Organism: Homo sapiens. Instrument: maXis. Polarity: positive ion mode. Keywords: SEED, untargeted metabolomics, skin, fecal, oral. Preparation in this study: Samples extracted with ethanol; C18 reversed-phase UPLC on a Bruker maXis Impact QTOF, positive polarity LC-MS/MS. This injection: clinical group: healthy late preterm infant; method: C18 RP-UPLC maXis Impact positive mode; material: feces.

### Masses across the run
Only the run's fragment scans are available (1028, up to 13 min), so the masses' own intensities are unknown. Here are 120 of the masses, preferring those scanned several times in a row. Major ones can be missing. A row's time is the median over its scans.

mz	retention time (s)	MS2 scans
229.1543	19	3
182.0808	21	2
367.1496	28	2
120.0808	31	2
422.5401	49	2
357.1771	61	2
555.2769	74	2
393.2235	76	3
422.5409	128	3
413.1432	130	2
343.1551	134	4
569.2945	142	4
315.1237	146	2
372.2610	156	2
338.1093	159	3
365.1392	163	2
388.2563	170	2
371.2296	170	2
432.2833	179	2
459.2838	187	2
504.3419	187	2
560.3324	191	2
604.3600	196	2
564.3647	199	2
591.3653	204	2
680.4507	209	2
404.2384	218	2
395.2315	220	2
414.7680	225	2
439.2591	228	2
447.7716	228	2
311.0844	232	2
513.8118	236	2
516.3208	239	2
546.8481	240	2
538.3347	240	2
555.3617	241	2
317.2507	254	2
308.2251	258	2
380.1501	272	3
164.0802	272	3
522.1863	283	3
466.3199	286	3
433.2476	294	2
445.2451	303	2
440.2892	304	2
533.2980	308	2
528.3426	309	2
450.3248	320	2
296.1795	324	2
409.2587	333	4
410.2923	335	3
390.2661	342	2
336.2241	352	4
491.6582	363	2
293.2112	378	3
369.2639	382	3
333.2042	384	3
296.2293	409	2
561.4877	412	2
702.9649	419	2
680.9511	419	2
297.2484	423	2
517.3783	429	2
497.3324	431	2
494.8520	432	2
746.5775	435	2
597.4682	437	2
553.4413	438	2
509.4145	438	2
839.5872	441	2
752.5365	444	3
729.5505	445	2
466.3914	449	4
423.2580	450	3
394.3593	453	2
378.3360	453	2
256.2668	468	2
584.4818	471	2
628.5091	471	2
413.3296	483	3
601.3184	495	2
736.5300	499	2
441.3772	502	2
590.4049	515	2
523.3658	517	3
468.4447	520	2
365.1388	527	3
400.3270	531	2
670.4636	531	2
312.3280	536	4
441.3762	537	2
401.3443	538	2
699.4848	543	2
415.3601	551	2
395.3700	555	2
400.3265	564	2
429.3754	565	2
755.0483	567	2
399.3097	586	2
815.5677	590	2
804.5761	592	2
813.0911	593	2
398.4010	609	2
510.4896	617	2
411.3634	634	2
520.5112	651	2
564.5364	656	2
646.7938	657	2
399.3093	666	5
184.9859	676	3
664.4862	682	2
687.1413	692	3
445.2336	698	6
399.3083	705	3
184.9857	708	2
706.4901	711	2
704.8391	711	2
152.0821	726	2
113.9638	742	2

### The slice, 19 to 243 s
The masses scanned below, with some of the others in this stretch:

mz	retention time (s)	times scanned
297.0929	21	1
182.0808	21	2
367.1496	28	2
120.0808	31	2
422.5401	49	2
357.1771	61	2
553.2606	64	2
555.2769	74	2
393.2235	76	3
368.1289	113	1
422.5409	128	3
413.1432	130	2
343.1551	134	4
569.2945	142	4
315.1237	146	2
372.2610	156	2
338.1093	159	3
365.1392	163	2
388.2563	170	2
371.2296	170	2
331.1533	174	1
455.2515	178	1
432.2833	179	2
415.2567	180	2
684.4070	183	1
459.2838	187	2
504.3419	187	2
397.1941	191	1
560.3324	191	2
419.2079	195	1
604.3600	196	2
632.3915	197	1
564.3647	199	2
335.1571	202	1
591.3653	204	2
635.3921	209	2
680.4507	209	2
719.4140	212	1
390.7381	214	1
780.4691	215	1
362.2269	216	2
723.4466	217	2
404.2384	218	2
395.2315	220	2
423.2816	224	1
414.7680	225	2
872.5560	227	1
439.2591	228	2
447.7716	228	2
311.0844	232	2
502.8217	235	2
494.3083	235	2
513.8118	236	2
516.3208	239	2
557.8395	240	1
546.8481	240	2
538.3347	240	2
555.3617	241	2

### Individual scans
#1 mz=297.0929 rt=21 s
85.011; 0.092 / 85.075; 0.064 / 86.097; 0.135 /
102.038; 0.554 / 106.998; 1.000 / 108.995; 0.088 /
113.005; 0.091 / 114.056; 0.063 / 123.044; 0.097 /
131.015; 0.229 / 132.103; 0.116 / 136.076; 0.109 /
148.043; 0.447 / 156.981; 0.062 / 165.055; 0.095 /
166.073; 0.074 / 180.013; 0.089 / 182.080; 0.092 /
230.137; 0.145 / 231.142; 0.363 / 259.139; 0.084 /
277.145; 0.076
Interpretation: Tentatively Penicillamine disulfide, CC(C)(SSC(C)(C)C(N)C(=O)O)C(N)C(=O)O (C10H20N2O4S2, [M+H]+). Estimated probability 0.58.
Structure candidates for C10H20N2O4S2 [M+H]+, most likely first:
- 58% Penicillamine disulfide, CC(C)(SSC(C)(C)C(N)C(=O)O)C(N)C(=O)O
- 42% not listed
Peak formulas, by exact mass:
- m/z 85.011 C4H5S+
- m/z 85.075 C4H9N2+
- m/z 86.097 C5H12N+
- m/z 102.038 C4H8NS+
- m/z 106.998 C3H7S2+
- m/z 108.995 C2H5O3S+
- m/z 113.005 C5H5OS+
- m/z 114.056 C5H8NO2+
- m/z 123.044 C7H7O2+
- m/z 131.015 C5H7O2S+
- m/z 132.103 C6H14NO2+
- m/z 136.076 C8H10NO+
- m/z 148.043 C5H10NO2S+
- m/z 166.073 C6H16NS2+
- m/z 182.080 C9H12NO3+

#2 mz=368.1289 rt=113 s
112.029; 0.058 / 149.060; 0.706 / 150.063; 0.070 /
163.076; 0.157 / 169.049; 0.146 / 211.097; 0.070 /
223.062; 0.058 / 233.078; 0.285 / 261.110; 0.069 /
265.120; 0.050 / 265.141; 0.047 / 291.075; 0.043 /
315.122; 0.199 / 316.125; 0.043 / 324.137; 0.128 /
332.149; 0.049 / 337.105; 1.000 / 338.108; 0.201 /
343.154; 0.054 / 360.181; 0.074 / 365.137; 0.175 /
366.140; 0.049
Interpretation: C16H22N3O5S+; most likely C16H21N3O5S as [M+H]+. No structure assigned. This scan alone may not settle the call. Estimated probability 0.75.
Peak formulas, by exact mass:
- m/z 149.060 C9H9O2+
- m/z 163.076 C10H11O2+
- m/z 169.049 C8H9O4+
- m/z 211.097 C11H15O4+
- m/z 223.062 C11H11O5+
- m/z 324.137 C15H22N3O3S+ loss of CO2

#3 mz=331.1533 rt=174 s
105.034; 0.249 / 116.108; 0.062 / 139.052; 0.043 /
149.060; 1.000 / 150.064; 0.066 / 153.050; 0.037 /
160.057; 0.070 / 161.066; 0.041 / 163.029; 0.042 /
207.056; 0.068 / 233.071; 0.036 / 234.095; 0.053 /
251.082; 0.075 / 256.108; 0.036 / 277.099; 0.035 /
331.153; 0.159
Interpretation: Ion formula probably C19H23O5+. This spectrum alone may not be enough to confirm it. Estimated probability 0.63.
Peak formulas, by exact mass:
- m/z 105.034 C7H5O+
- m/z 149.060 C9H9O2+
- m/z 331.153 C19H23O5+ precursor

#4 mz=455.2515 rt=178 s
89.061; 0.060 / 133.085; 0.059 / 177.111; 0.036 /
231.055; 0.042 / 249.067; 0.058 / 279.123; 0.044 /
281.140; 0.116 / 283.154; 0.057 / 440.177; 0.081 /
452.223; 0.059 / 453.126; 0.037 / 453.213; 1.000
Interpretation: The ion is C20H39O11+. This ion alone may not settle the call. Much of the strong signal is not assigned to this ion.

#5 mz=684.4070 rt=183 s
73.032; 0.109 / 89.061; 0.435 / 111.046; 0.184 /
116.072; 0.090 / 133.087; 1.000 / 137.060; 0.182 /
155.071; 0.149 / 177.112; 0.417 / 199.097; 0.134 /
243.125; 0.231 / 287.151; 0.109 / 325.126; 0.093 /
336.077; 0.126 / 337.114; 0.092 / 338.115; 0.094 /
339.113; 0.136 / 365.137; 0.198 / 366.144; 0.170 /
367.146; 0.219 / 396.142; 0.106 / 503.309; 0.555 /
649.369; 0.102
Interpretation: Precursor loses H2O + NH3 to 649.369. Small ions: 116.072 C5H10NO2+, 89.061 C4H9O2+. Commonly read as 89.061 (polyethylene glycol unit), though other structures fit. Formula: undetermined. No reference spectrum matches.

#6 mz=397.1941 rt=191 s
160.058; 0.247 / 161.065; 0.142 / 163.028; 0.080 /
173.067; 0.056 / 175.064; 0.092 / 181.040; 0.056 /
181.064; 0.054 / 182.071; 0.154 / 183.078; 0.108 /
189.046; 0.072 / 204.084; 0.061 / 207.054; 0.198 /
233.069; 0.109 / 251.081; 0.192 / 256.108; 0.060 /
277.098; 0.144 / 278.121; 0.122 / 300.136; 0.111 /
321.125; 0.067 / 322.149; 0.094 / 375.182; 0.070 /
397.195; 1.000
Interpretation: Formula: undetermined. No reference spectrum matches.

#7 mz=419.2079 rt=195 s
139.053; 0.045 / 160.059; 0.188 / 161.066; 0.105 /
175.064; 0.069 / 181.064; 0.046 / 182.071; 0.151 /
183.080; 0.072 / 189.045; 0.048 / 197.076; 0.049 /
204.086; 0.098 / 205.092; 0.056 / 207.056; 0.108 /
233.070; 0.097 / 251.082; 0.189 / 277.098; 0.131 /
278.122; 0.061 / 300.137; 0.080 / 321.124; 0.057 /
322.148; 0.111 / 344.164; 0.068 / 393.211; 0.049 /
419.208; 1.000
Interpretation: Formula: undetermined. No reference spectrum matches.

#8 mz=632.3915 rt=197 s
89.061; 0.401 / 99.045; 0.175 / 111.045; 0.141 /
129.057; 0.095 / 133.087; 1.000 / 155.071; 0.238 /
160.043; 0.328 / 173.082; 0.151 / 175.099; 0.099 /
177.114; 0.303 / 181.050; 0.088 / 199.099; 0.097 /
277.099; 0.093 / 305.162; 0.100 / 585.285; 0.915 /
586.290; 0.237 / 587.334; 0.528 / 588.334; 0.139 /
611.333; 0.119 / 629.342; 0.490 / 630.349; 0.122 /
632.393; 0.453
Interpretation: Ion formula probably C28H58NO14+. This ion alone may not settle the call. Estimated probability 0.73.
Peak formulas, by exact mass:
- m/z 89.061 C4H9O2+
- m/z 99.045 C5H7O2+
- m/z 111.045 C6H7O2+
- m/z 133.087 C6H13O3+
- m/z 155.071 C8H11O3+
- m/z 173.082 C8H13O4+
- m/z 177.114 C8H17O4+
- m/z 181.050 C9H9O4+
- m/z 199.099 C10H15O4+
- m/z 305.162 C14H25O7+
- m/z 587.334 C26H51O14+ loss of C2H7N
- m/z 632.393 C28H58NO14+ precursor

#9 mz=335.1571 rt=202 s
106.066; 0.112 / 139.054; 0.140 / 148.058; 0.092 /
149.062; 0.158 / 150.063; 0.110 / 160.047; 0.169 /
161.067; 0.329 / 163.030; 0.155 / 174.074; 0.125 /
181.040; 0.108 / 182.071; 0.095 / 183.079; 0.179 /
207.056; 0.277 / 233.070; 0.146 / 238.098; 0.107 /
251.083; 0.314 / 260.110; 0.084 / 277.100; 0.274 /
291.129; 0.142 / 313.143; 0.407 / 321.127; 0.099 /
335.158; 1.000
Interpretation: Reads as metal adduct ion. Estimated probability 0.70.

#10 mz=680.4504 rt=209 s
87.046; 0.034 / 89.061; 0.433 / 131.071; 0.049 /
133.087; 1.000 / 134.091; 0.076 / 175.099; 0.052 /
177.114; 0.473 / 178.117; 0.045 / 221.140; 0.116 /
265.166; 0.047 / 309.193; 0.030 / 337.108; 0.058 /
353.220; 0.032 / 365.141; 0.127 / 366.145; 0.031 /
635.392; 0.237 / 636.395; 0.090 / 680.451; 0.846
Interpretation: Tentatively OCCOCCOCCOCCOCCOCCOCCCCOCCOCCOCCOCCOCCOCCOCCO or a related isomer (C30H62O15, [M+NH4]+). Estimated probability 0.51. Class: Organooxygen compounds.
Peak formulas, by exact mass:
- m/z 89.061 C4H9O2+
- m/z 131.071 C6H11O3+
- m/z 133.087 C6H13O3+
- m/z 175.099 C8H15O4+
- m/z 177.114 C8H17O4+
- m/z 221.140 C10H21O5+
- m/z 265.166 C12H25O6+
- m/z 635.392 C28H59O15+ loss of C2H7N
- m/z 680.451 C30H66NO15+ precursor

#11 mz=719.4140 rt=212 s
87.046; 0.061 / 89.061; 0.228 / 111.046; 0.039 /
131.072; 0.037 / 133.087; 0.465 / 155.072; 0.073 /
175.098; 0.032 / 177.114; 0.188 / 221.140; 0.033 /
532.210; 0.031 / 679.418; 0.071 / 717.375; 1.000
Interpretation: Small ions: 89.061 C4H9O2+, 87.046 C4H7O2+. Commonly read as 89.061 (polyethylene glycol unit), though other structures fit. Formula: undetermined. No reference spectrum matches.

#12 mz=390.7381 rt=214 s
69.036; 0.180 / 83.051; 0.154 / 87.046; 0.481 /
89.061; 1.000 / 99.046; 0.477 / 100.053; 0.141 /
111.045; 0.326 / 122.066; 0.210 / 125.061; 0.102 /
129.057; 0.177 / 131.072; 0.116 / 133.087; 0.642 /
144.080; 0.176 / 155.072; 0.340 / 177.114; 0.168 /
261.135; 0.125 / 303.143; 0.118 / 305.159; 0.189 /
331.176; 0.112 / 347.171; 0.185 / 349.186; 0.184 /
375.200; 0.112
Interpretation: Small ions: 89.061 C4H9O2+, 87.046 C4H7O2+. Commonly read as 89.061 (polyethylene glycol unit), though other structures fit. Formula: undetermined. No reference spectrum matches.

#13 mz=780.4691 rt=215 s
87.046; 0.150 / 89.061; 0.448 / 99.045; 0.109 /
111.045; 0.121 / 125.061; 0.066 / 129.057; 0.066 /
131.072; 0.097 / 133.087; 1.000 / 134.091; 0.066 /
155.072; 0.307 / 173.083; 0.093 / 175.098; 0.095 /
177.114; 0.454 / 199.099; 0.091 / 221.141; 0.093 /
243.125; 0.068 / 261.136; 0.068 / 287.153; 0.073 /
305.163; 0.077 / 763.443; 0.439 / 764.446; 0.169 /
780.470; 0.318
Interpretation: Precursor loses NH3 to 763.443. Small ions: 89.061 C4H9O2+, 87.046 C4H7O2+. Commonly read as 89.061 (polyethylene glycol unit), though other structures fit. Formula: undetermined. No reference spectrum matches.

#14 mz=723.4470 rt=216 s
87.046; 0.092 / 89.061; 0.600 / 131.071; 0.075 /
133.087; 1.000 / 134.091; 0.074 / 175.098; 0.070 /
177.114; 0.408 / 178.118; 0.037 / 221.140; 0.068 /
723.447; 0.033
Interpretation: Tentatively HO-PEG16-OH, OCCOCCOCCOCCOCCOCCOCCOCCOCCOCCOCCOCCOCCOCCOCCOCCO (C32H66O17, [M+H]+). Estimated probability 0.69. Class: Organooxygen compounds.
Structure candidates for C32H66O17 [M+H]+, most likely first:
- 69% HO-PEG16-OH, OCCOCCOCCOCCOCCOCCOCCOCCOCCOCCOCCOCCOCCOCCOCCOCCO
- 31% not listed
Peak formulas, by exact mass:
- m/z 87.046 C4H7O2+
- m/z 89.061 C4H9O2+
- m/z 131.071 C6H11O3+
- m/z 133.087 C6H13O3+
- m/z 175.098 C8H15O4+
- m/z 177.114 C8H17O4+
- m/z 221.140 C10H21O5+
- m/z 723.447 C32H67O17+ precursor

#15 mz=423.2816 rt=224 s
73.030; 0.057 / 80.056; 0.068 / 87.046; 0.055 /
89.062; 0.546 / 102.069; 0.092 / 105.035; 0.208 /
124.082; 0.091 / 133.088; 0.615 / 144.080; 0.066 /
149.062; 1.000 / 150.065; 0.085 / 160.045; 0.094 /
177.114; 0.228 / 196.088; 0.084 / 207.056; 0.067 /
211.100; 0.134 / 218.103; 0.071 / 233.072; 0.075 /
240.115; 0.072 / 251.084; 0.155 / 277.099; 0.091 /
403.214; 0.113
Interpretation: Small ions: 89.062 C4H9O2+, 87.046 C4H7O2+, 73.030 C3H5O2+. Commonly read as 89.062 (polyethylene glycol unit), though other structures fit. Formula: undetermined. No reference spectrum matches.

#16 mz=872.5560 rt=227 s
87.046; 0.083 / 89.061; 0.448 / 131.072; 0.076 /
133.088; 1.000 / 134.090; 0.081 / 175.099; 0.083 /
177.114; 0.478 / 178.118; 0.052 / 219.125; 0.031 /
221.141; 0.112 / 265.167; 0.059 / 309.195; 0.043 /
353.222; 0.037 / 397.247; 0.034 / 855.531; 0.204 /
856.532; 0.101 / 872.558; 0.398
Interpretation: Tentatively OCCOCCOCCOCCOCCOCCOCCOCCOCCOCCOCCOCCOCCOCCOCCOCCOCCOCCOCCO (C38H78O20, [M+NH4]+). Estimated probability 0.70. Class: Organooxygen compounds.
Structure candidates for C38H78O20 [M+NH4]+, most likely first:
- 70% OCCOCCOCCOCCOCCOCCOCCOCCOCCOCCOCCOCCOCCOCCOCCOCCOCCOCCOCCO
- 30% not listed
Peak formulas, by exact mass:
- m/z 87.046 C4H7O2+
- m/z 89.061 C4H9O2+
- m/z 131.072 C6H11O3+
- m/z 133.088 C6H13O3+
- m/z 175.099 C8H15O4+
- m/z 177.114 C8H17O4+
- m/z 221.141 C10H21O5+
- m/z 265.167 C12H25O6+

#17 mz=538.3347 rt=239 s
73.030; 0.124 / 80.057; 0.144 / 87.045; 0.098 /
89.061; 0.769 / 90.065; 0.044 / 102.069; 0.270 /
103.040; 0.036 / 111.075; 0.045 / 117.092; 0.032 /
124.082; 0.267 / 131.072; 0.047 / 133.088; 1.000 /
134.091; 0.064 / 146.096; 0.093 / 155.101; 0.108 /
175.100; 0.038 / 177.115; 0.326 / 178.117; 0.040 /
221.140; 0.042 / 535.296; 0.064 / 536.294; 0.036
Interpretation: Small ions: 89.061 C4H9O2+, 87.045 C4H7O2+, 73.030 C3H5O2+. Commonly read as 89.061 (polyethylene glycol unit), though other structures fit. Formula: undetermined. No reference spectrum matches.

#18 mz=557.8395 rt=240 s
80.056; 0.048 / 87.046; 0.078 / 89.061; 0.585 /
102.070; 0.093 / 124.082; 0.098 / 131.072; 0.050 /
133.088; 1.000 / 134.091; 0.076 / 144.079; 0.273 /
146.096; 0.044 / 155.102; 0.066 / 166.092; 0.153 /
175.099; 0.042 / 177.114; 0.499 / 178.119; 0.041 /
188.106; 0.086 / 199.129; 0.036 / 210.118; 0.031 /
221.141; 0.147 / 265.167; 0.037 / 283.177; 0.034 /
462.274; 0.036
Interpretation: Small ions: 89.061 C4H9O2+, 87.046 C4H7O2+. Commonly read as 89.061 (polyethylene glycol unit), though other structures fit. Formula: undetermined. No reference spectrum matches.

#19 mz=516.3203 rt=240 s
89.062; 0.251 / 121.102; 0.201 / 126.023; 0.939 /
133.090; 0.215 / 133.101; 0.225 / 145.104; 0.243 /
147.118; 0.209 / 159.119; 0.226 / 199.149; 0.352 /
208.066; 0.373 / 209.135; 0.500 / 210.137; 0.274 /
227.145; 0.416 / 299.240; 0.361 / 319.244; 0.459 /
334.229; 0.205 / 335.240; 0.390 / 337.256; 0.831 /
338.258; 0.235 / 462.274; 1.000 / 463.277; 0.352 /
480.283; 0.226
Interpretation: Ion formula probably C26H46NO9+. This scan alone may not settle the call. Estimated probability 0.69.
Peak formulas, by exact mass:
- m/z 89.062 C4H9O2+
- m/z 121.102 C9H13+
- m/z 133.101 C10H13+
- m/z 145.104 C11H13+
- m/z 147.118 C11H15+
- m/z 159.119 C12H15+
- m/z 199.149 C15H19+
- m/z 209.135 C16H17+
- m/z 210.137 C8H20NO5+
- m/z 227.145 C16H19O+
- m/z 319.244 C24H31+
- m/z 335.240 C24H31O+
- m/z 462.274 C22H40NO9+ loss of C4H6

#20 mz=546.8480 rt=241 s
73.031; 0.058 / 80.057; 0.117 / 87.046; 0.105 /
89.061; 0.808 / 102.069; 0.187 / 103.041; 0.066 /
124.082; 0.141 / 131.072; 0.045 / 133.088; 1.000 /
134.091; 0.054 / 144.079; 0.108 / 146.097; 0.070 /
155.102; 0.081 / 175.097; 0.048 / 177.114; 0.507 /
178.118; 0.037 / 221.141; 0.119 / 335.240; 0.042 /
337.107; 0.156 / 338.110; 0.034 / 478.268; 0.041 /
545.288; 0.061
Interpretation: Small ions: 89.061 C4H9O2+, 87.046 C4H7O2+, 73.031 C3H5O2+. Commonly read as 89.061 (polyethylene glycol unit), though other structures fit. Formula: undetermined. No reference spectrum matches.

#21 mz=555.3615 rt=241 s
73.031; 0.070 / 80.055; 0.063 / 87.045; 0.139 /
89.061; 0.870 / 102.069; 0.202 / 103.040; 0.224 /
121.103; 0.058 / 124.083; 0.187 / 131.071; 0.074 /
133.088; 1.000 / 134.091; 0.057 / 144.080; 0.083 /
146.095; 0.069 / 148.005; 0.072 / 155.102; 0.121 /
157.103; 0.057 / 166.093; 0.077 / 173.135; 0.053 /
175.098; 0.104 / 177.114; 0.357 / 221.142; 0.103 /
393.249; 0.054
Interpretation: Small ions: 121.103 C9H13+, 89.061 C4H9O2+, 87.045 C4H7O2+. Commonly read as 89.061 (polyethylene glycol unit), though other structures fit. Formula: undetermined. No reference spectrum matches.

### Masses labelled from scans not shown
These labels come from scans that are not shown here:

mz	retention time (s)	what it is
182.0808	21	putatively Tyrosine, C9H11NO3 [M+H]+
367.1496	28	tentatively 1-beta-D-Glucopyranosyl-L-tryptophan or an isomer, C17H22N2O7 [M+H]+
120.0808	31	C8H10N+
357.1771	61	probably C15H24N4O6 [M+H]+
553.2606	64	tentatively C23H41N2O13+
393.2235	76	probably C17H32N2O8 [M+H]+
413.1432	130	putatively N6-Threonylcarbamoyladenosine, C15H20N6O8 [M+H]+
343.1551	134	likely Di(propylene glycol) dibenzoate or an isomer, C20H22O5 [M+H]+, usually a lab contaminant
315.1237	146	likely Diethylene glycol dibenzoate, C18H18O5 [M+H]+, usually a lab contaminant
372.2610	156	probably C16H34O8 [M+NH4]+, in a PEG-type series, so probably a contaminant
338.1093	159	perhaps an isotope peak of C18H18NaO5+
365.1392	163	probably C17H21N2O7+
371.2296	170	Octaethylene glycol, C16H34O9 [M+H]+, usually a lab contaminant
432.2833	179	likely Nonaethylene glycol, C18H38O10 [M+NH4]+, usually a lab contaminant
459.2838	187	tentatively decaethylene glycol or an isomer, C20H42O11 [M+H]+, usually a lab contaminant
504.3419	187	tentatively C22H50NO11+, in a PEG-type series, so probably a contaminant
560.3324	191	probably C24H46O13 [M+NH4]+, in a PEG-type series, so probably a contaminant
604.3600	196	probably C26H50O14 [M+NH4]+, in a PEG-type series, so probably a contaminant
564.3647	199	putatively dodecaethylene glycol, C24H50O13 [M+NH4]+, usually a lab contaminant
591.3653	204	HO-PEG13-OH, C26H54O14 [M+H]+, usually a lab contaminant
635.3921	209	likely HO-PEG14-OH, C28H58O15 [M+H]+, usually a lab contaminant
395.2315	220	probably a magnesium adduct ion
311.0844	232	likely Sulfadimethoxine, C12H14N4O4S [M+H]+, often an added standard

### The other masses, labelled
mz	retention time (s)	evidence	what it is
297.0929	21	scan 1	tentatively Penicillamine disulfide, C10H20N2O4S2 [M+H]+
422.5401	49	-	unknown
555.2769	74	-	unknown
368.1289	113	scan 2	probably C16H21N3O5S [M+H]+
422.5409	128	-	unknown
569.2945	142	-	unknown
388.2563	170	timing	probably [M+NH4]+ of the molecule that gives 371.2296 (Octaethylene glycol), usually a lab contaminant
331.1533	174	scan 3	tentatively C19H23O5+
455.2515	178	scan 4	probably C20H39O11+ (the spectrum may be mixed), in a PEG-type series, so probably a contaminant
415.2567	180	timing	probably [M+H]+ of the molecule that gives 432.2833 (likely Nonaethylene glycol), usually a lab contaminant
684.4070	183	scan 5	unknown
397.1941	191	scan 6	unknown
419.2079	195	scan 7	unknown
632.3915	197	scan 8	tentatively C28H58NO14+
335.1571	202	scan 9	probably a metal adduct ion
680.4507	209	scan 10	tentatively OCCOCCOCCOCCOCCOCCOCCCCOCCOCCOCCOCCOCCOCCOCCO or an isomer, C30H62O15 [M+NH4]+, usually a lab contaminant
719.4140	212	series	probably a PEG-type polymer or detergent, one of a series with steps of C2H4O
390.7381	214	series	probably a PEG-type polymer or detergent, one of a series with steps of C2H4O
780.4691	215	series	probably a PEG-type polymer or detergent, one of a series with steps of C2H4O
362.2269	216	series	probably a PEG-type polymer or detergent, one of a series with steps of C2H4O
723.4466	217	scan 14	tentatively HO-PEG16-OH, C32H66O17 [M+H]+, usually a lab contaminant
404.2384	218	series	probably a PEG-type polymer or detergent, one of a series with steps of C2H4O
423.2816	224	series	probably a PEG-type polymer or detergent, one of a series with steps of C2H4O
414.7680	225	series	probably a PEG-type polymer or detergent, one of a series with steps of C2H4O
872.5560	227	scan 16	tentatively OCCOCCOCCOCCOCCOCCOCCOCCOCCOCCOCCOCCOCCOCCOCCOCCOCCOCCOCCO, C38H78O20 [M+NH4]+, usually a lab contaminant
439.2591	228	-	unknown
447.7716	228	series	probably a PEG-type polymer or detergent, one of a series with steps of C2H4O
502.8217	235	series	probably a PEG-type polymer or detergent, one of a series with steps of C2H4O
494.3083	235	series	probably a PEG-type polymer or detergent, one of a series with steps of C2H4O
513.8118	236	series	probably a PEG-type polymer or detergent, one of a series with steps of C2H4O
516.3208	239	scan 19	tentatively C26H46NO9+, in a PEG-type series, so probably a contaminant
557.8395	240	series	probably a PEG-type polymer or detergent, one of a series with steps of C2H4O
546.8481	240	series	probably a PEG-type polymer or detergent, one of a series with steps of C2H4O
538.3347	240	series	probably a PEG-type polymer or detergent, one of a series with steps of C2H4O
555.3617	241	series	probably a PEG-type polymer or detergent, one of a series with steps of C2H4O

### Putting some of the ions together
- At 170 s, 2 masses probably come from one molecule, Octaethylene glycol (C16H34O9), usually a lab contaminant: 371.2296 [M+H]+ and 388.2563 [M+NH4]+.
- At 179 s, 2 masses probably come from one molecule, likely Nonaethylene glycol (C18H38O10), usually a lab contaminant: 432.2833 [M+NH4]+ and 415.2567 [M+H]+.